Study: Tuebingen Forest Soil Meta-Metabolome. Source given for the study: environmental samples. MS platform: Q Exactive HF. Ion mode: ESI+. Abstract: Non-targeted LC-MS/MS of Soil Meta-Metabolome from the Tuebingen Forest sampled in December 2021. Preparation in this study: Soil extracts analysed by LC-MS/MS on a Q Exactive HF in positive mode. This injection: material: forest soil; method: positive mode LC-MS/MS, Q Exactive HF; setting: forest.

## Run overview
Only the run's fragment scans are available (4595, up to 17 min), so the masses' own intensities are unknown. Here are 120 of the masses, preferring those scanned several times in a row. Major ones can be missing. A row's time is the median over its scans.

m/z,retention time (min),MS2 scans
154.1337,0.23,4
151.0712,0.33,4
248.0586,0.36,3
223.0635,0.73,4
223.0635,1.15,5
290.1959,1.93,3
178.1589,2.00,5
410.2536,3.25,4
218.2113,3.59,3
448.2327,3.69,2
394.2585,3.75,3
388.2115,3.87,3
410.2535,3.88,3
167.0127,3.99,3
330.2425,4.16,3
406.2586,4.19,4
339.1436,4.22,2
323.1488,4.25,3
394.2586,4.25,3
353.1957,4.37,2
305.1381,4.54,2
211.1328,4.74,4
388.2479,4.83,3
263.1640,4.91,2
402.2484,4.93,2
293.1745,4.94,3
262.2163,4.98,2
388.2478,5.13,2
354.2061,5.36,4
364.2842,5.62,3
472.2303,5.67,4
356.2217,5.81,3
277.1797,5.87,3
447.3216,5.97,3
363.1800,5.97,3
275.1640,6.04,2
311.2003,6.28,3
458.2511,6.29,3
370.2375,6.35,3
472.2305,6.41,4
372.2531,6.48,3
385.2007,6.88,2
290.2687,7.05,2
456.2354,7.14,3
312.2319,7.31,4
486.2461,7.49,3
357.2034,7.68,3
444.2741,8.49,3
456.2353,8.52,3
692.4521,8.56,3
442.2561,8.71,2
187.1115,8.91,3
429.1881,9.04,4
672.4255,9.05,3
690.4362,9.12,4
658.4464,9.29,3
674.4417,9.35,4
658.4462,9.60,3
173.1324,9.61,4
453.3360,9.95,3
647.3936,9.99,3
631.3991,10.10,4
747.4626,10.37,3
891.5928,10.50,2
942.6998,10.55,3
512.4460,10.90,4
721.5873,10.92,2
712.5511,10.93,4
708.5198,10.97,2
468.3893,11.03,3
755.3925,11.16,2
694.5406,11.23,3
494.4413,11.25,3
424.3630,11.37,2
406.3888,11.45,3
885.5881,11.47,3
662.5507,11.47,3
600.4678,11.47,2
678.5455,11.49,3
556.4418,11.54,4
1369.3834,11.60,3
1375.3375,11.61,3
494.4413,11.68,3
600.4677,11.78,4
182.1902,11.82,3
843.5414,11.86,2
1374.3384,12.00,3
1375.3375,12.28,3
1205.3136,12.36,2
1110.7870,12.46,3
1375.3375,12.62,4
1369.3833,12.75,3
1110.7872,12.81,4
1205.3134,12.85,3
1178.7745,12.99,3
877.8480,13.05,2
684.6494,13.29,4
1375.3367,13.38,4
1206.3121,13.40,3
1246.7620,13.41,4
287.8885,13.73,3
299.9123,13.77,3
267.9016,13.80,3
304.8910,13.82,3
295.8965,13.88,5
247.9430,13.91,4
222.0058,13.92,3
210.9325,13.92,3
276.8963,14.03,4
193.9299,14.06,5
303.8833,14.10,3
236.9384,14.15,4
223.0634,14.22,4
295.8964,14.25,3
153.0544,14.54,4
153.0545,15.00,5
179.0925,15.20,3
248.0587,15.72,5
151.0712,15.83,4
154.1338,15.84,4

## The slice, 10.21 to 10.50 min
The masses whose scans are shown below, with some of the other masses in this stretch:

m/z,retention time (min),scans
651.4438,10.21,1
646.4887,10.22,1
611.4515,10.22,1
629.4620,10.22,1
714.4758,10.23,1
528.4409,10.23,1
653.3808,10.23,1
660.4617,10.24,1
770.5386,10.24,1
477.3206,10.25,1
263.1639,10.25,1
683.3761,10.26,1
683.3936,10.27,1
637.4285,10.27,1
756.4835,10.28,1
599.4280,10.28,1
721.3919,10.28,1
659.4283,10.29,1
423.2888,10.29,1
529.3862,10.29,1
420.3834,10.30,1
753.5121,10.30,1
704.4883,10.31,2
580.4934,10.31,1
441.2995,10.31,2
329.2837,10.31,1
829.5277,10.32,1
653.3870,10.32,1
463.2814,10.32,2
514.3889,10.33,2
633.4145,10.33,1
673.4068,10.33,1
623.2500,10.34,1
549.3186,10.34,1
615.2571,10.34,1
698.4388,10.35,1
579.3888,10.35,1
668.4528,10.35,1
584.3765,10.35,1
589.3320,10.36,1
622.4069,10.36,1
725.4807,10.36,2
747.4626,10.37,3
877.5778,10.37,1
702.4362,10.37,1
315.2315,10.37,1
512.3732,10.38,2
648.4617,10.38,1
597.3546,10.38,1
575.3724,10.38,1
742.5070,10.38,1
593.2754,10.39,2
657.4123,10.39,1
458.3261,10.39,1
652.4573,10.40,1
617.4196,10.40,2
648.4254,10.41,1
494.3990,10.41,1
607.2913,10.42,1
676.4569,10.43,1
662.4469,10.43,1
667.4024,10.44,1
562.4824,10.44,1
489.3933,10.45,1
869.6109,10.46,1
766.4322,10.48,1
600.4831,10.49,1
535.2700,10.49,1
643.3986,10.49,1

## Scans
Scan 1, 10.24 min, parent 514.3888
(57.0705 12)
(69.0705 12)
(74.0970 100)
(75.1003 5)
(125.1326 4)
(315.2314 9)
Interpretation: Composition C32H52NO4+; not identified further.
Peaks: 315.2314 = C21H31O2+ loss of C11H21NO2; 125.1326 = C9H17+; 69.0705 = C5H9+; 57.0705 = C4H9+

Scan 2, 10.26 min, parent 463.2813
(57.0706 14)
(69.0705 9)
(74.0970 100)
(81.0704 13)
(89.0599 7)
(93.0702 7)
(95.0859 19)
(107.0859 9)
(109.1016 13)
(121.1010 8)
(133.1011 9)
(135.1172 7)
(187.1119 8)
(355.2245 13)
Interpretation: Ion formula probably C25H44KO5+. Another ion of the same compound would help confirm this.

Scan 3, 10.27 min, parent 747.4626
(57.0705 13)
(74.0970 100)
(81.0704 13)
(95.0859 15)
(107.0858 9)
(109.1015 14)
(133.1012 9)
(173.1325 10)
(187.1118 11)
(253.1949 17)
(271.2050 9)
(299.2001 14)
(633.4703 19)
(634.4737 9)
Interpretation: Low-mass fragments fit 109.1015 C8H13+, 107.0858 C8H11+, 95.0859 C7H11+, 81.0704 C6H9+.

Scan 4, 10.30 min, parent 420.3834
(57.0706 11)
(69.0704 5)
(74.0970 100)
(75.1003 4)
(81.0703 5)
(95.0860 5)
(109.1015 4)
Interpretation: Composition C27H50NO2+; not identified further.
Peaks: 109.1015 = C8H13+; 95.0860 = C7H11+; 81.0703 = C6H9+; 69.0704 = C5H9+; 57.0706 = C4H9+

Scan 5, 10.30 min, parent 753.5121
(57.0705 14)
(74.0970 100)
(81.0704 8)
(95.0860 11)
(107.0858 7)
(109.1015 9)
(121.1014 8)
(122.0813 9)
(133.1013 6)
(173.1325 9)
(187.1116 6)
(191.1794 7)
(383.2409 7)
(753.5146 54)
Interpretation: Low-mass fragments fit 122.0813 C4H12NO3+, 109.1015 C8H13+, 107.0858 C8H11+, 95.0860 C7H11+, 81.0704 C6H9+.

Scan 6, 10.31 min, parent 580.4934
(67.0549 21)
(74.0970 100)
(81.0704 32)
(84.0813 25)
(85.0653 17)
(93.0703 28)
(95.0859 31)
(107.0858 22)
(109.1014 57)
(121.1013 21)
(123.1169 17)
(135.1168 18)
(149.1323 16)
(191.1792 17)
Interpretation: Ion formula probably C35H66NO5+.
Peaks: 191.1792 = C14H23+; 149.1323 = C11H17+; 123.1169 = C9H15+; 109.1014 = C8H13+; 107.0858 = C8H11+; 95.0859 = C7H11+; 93.0703 = C7H9+; 85.0653 = C5H9O+; 81.0704 = C6H9+; 67.0549 = C5H7+

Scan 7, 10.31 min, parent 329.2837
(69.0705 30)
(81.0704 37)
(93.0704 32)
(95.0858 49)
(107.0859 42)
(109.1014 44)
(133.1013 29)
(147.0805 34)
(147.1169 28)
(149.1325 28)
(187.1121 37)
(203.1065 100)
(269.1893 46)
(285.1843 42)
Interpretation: Ion formula probably C23H37O+. A better scan would help confirm this.
Peaks: 187.1121 = C13H15O+ loss of C10H22; 149.1325 = C11H17+ loss of C12H20O; 147.0805 = C10H11O+ loss of C13H26; 109.1014 = C8H13+; 107.0859 = C8H11+; 95.0858 = C7H11+; 93.0704 = C7H9+; 81.0704 = C6H9+; 69.0705 = C5H9+

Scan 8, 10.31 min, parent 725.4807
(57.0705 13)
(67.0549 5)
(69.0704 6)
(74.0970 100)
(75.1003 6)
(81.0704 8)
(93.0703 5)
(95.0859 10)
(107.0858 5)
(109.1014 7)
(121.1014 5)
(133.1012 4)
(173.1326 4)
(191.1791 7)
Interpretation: Low-mass fragments fit 109.1014 C8H13+, 95.0859 C7H11+.

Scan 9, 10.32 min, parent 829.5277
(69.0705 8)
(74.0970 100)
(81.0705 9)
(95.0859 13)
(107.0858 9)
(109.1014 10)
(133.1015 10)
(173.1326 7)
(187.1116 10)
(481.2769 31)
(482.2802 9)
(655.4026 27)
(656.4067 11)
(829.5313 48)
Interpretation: Low-mass fragments fit 109.1014 C8H13+, 107.0858 C8H11+, 95.0859 C7H11+.

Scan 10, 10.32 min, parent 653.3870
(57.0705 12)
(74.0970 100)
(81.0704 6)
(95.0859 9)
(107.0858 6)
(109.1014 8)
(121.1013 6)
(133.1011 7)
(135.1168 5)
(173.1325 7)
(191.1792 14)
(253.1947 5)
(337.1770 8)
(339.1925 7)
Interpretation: Low-mass fragments fit 109.1014 C8H13+, 107.0858 C8H11+, 95.0859 C7H11+, 81.0704 C6H9+.

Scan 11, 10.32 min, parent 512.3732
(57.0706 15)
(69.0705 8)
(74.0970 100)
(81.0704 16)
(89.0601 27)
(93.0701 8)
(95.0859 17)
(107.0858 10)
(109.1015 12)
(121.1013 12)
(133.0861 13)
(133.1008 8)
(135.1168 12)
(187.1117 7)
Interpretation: Ion formula probably C32H50NO4+.
Peaks: 187.1117 = C13H15O+; 109.1015 = C8H13+; 107.0858 = C8H11+; 95.0859 = C7H11+; 93.0701 = C7H9+; 81.0704 = C6H9+; 69.0705 = C5H9+; 57.0706 = C4H9+

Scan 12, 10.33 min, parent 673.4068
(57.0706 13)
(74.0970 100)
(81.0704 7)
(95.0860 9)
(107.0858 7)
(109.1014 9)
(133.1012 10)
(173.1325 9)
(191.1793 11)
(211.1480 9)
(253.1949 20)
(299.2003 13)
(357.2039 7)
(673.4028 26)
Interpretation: Ion formula probably C40H58NaO7+. Another ion of the same compound would help confirm this. Much of the strong signal is not assigned to this ion.

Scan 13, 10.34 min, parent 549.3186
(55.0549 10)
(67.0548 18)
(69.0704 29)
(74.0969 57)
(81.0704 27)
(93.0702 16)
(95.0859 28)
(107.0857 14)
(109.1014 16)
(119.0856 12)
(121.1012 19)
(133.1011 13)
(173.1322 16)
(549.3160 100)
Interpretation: Low-mass fragments fit 119.0856 C9H11+, 109.1014 C8H13+, 107.0857 C8H11+, 95.0859 C7H11+, 93.0702 C7H9+, 81.0704 C6H9+, 74.0969 C4H12N+.

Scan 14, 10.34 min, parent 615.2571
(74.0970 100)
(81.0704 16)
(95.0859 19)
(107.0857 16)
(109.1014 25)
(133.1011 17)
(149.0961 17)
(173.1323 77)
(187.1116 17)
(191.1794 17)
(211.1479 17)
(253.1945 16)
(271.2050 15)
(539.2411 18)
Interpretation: Low-mass fragments fit 149.0961 C10H13O+, 109.1014 C8H13+, 107.0857 C8H11+, 95.0859 C7H11+.

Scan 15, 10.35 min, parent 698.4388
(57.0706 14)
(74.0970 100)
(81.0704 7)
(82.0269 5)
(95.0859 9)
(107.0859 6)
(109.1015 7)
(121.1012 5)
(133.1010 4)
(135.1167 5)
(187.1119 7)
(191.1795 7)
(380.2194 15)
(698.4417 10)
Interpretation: Low-mass fragments fit 109.1015 C8H13+, 107.0859 C8H11+, 95.0859 C7H11+.

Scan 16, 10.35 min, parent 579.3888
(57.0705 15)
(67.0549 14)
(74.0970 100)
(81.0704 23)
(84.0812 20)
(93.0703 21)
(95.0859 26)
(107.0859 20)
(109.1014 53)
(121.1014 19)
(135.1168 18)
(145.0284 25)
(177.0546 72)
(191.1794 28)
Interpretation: Low-mass fragments fit 109.1014 C8H13+, 107.0859 C8H11+, 95.0859 C7H11+, 93.0703 C7H9+, 84.0812 C5H10N+.

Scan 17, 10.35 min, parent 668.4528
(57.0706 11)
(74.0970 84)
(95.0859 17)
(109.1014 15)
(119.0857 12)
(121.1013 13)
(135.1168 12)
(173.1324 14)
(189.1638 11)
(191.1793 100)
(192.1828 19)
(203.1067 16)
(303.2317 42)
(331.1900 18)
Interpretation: Ion formula probably C31H67NNaO12+. Another ion of the same compound would help confirm this.
Peaks: 331.1900 = C20H27O4+; 303.2317 = C20H31O2+; 203.1067 = C13H15O2+; 191.1793 = C14H23+; 189.1638 = C14H21+; 119.0857 = C9H11+; 109.1014 = C8H13+; 95.0859 = C7H11+; 74.0970 = C4H12N+; 57.0706 = C4H9+

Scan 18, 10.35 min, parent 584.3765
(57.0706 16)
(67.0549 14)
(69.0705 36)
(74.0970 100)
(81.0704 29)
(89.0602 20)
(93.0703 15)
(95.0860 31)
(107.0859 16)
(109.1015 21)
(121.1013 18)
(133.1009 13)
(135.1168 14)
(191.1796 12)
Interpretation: Low-mass fragments fit 109.1015 C8H13+, 107.0859 C8H11+, 95.0860 C7H11+, 93.0703 C7H9+, 89.0602 C4H9O2+.

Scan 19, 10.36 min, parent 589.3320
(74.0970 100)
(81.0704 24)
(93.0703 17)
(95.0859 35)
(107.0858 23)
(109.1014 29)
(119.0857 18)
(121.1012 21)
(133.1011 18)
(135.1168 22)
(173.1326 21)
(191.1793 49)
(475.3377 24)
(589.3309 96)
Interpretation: Low-mass fragments fit 119.0857 C9H11+, 109.1014 C8H13+, 107.0858 C8H11+, 95.0859 C7H11+, 93.0703 C7H9+.

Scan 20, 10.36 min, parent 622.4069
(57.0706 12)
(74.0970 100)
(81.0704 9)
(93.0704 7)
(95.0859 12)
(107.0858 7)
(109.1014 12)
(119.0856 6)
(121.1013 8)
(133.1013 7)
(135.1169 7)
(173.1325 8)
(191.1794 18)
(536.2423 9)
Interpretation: Low-mass fragments fit 119.0856 C9H11+, 109.1014 C8H13+, 107.0858 C8H11+, 95.0859 C7H11+, 93.0704 C7H9+.

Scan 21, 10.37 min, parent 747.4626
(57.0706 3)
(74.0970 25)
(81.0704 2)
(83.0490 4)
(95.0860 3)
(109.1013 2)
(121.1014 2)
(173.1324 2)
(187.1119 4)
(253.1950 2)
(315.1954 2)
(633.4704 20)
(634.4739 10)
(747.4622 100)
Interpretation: Low-mass fragments fit 109.1013 C8H13+, 95.0860 C7H11+, 83.0490 C5H7O+, 81.0704 C6H9+.

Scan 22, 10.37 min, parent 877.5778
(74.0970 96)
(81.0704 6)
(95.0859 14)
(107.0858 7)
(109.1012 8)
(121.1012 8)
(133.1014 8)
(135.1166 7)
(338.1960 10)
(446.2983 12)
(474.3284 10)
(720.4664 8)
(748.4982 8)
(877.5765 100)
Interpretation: Low-mass fragments fit 109.1012 C8H13+, 107.0858 C8H11+, 95.0859 C7H11+, 81.0704 C6H9+.

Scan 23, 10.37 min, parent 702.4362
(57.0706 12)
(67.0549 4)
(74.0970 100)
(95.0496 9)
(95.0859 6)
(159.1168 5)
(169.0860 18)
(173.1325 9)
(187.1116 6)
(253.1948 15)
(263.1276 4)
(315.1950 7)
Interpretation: Ion formula probably C41H61NNaO7+. Another ion of the same compound would help confirm this.
Peaks: 315.1950 = C20H27O3+; 263.1276 = C15H19O4+; 253.1948 = C19H25+; 187.1116 = C13H15O+; 169.0860 = C9H13O3+; 95.0859 = C7H11+; 95.0496 = C6H7O+; 74.0970 = C4H12N+; 67.0549 = C5H7+; 57.0706 = C4H9+

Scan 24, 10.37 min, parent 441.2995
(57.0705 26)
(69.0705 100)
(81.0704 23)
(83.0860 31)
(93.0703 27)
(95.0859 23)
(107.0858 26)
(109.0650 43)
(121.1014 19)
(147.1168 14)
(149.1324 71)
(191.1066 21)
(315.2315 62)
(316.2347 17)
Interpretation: Ion C28H41O4+, likely [M+H]+ of C28H40O4; structure open.
Structure candidates for C28H40O4 [M+H]+, most likely first: 17% Jiangxienone, CC(C)C(C)C=CC(C)C1CCC2C(=CC(=O)OC3(C)CCC=CC3=O)C(=O)CCC21C; 83% none of these
Peaks: 315.2315 = C21H31O2+ loss of C7H10O2; 191.1066 = C12H15O2+; 149.1324 = C11H17+; 109.0650 = C7H9O+; 107.0858 = C8H11+; 95.0859 = C7H11+; 93.0703 = C7H9+; 83.0860 = C6H11+; 81.0704 = C6H9+; 69.0705 = C5H9+; 57.0705 = C4H9+

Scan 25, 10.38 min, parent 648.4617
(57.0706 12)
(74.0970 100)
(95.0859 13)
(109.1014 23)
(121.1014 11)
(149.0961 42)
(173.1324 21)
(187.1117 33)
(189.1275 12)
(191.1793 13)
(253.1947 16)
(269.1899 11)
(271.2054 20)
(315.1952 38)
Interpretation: Ion formula probably C41H62NO5+.
Peaks: 315.1952 = C20H27O3+; 271.2054 = C19H27O+; 269.1899 = C19H25O+; 253.1947 = C19H25+; 191.1793 = C14H23+; 189.1275 = C13H17O+; 187.1117 = C13H15O+; 149.0961 = C10H13O+; 109.1014 = C8H13+; 95.0859 = C7H11+; 57.0706 = C4H9+

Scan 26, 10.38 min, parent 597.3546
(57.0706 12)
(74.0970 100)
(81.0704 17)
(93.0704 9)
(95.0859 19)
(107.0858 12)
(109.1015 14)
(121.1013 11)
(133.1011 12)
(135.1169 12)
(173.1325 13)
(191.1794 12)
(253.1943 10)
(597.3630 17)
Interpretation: Low-mass fragments fit 109.1015 C8H13+, 107.0858 C8H11+, 95.0859 C7H11+, 93.0704 C7H9+, 81.0704 C6H9+.

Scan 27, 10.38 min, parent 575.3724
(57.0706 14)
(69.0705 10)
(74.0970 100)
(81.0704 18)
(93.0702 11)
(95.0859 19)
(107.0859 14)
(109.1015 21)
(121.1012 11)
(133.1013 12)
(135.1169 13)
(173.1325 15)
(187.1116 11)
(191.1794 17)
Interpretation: Low-mass fragments fit 109.1015 C8H13+, 107.0859 C8H11+, 95.0859 C7H11+, 93.0702 C7H9+, 81.0704 C6H9+.

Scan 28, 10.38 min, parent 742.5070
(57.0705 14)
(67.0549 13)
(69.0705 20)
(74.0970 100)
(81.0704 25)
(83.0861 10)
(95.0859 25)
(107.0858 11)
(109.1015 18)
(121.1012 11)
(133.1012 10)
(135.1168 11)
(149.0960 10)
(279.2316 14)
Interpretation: Low-mass fragments fit 149.0960 C10H13O+, 109.1015 C8H13+, 107.0858 C8H11+, 95.0859 C7H11+, 83.0861 C6H11+.

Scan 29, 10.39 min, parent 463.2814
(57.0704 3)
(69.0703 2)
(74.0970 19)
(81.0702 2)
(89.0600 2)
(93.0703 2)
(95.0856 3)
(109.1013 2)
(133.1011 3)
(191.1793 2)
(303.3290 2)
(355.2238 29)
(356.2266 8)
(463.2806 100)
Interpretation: Appears at about the same time as scan 24, and the two masses fit one molecule, C28H40O4, as [M+H]+ there and [M+Na]+ here. Going by this scan only: Ion formula probably C25H44KO5+. Another ion of the same compound would help confirm this.
Peaks: 463.2806 = C25H44KO5+ (precursor); 355.2238 = C18H36KO4+ loss of C7H8O; 191.1793 = C14H23+; 109.1013 = C8H13+; 95.0856 = C7H11+; 93.0703 = C7H9+; 81.0702 = C6H9+; 69.0703 = C5H9+; 57.0704 = C4H9+

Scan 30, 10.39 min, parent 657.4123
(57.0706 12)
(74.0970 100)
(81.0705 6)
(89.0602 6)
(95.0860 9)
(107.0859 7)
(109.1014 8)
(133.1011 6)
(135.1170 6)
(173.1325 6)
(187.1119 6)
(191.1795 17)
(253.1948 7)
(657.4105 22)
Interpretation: Ion formula probably C42H57O6+. A better scan would help confirm this. Much of the strong signal is not assigned to this ion.

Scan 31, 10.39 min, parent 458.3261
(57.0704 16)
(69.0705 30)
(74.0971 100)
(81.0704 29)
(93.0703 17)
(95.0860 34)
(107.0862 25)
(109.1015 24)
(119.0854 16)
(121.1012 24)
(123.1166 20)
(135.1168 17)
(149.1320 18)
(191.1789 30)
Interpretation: Elutes with scan 24, and the two masses fit one molecule, C28H40O4, as [M+H]+ there and [M+NH4]+ here. That would make the ion C28H44NO4+.
Peaks: 191.1789 = C14H23+; 149.1320 = C11H17+; 123.1166 = C9H15+; 119.0854 = C9H11+; 109.1015 = C8H13+; 107.0862 = C8H11+; 95.0860 = C7H11+; 93.0703 = C7H9+; 81.0704 = C6H9+; 69.0705 = C5H9+; 57.0704 = C4H9+

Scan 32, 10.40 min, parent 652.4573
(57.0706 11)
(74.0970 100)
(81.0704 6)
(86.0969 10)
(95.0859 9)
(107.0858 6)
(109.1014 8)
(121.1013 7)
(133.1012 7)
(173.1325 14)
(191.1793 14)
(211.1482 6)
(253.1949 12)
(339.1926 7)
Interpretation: Composition C40H62NO6+; not identified further.
Peaks: 253.1949 = C19H25+; 211.1482 = C16H19+; 191.1793 = C14H23+; 109.1014 = C8H13+; 107.0858 = C8H11+; 95.0859 = C7H11+; 81.0704 = C6H9+; 57.0706 = C4H9+

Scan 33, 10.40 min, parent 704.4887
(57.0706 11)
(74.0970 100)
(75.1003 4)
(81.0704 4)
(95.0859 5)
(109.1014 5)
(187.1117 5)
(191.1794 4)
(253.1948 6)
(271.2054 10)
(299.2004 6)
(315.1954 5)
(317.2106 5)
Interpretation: Low-mass fragments fit 109.1014 C8H13+, 95.0859 C7H11+.

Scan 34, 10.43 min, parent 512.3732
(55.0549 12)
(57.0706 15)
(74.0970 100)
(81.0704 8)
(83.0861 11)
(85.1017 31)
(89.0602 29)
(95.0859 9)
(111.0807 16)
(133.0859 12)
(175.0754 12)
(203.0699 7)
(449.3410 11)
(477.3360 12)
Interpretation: Ion formula probably C32H50NO4+.
Peaks: 477.3360 = C32H45O3+ loss of H2O + NH3; 449.3410 = C31H45O2+ loss of CH5NO2; 203.0699 = C12H11O3+; 175.0754 = C11H11O2+; 111.0807 = C7H11O+; 95.0859 = C7H11+; 85.1017 = C6H13+; 83.0861 = C6H11+; 81.0704 = C6H9+; 57.0706 = C4H9+; 55.0549 = C4H7+

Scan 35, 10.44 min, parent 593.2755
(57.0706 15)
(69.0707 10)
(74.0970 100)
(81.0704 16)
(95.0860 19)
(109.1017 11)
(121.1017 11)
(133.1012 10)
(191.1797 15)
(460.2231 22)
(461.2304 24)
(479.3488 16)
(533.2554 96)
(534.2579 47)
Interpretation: Precursor loses C2H4O2 to 533.2554. Low-mass fragments fit 109.1017 C8H13+, 95.0860 C7H11+.

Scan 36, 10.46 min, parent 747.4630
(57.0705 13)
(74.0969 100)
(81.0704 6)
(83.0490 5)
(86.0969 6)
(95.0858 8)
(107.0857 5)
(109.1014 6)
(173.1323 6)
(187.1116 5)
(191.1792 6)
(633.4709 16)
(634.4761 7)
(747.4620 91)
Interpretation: Low-mass fragments fit 109.1014 C8H13+, 95.0858 C7H11+, 86.0969 C5H12N+, 81.0704 C6H9+, 74.0969 C4H12N+. Ranked ion formulas (unconfirmed): C37H67N2O13+ 0.33.

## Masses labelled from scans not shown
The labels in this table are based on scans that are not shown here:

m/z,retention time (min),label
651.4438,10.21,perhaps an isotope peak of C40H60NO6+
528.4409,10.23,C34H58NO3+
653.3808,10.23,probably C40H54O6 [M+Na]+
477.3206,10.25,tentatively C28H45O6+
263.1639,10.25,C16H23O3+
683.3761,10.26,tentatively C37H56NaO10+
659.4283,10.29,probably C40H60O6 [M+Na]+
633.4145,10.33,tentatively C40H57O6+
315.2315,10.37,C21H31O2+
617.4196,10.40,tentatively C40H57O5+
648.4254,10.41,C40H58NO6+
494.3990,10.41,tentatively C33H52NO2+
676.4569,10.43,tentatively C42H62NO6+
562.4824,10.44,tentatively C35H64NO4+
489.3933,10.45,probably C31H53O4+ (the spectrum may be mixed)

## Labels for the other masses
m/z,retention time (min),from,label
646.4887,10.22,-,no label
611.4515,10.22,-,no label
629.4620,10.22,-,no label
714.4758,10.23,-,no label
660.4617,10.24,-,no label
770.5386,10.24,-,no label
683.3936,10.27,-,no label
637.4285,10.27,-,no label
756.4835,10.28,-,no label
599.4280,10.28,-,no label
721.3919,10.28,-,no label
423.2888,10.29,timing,probably [M+H-H2O]+ of the molecule that gives 441.2995 (C28H40O4)
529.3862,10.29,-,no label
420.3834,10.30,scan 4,C27H50NO2+
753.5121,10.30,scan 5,no label
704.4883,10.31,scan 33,no label
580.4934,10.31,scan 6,tentatively C35H66NO5+
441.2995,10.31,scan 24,probably C28H40O4 [M+H]+
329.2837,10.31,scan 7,tentatively C23H37O+
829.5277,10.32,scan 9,no label
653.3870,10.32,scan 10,no label
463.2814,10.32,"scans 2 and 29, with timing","tentatively C25H44KO5+, though it may just be [M+Na]+ of the molecule that gives 441.2995 (C28H40O4)"
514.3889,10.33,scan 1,C32H52NO4+
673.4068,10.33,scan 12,tentatively C40H58NaO7+ (the spectrum may be mixed)
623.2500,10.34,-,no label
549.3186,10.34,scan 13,no label
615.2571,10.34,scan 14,no label
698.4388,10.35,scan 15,no label
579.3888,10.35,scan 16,no label
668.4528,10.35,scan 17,tentatively C31H67NNaO12+
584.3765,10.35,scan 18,no label
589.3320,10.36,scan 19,no label
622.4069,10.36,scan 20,no label
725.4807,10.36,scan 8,no label
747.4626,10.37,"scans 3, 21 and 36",no label
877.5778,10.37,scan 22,no label
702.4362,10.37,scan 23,tentatively C41H61NNaO7+
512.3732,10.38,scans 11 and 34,tentatively C32H50NO4+
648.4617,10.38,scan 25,tentatively C41H62NO5+
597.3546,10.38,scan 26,no label
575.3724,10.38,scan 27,no label
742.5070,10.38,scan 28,no label
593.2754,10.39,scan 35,no label
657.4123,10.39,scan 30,tentatively C42H57O6+ (the spectrum may be mixed)
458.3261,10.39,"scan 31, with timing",probably [M+NH4]+ of the molecule that gives 441.2995 (C28H40O4)
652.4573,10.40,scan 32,C40H62NO6+
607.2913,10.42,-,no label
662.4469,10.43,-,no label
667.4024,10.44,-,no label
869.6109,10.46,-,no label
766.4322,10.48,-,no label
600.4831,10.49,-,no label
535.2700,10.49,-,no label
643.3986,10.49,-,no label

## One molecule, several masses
- At 10.31 min, 3 masses probably come from one molecule, C28H40O4: 441.2995 [M+H]+, 458.3261 [M+NH4]+ and 423.2888 [M+H-H2O]+.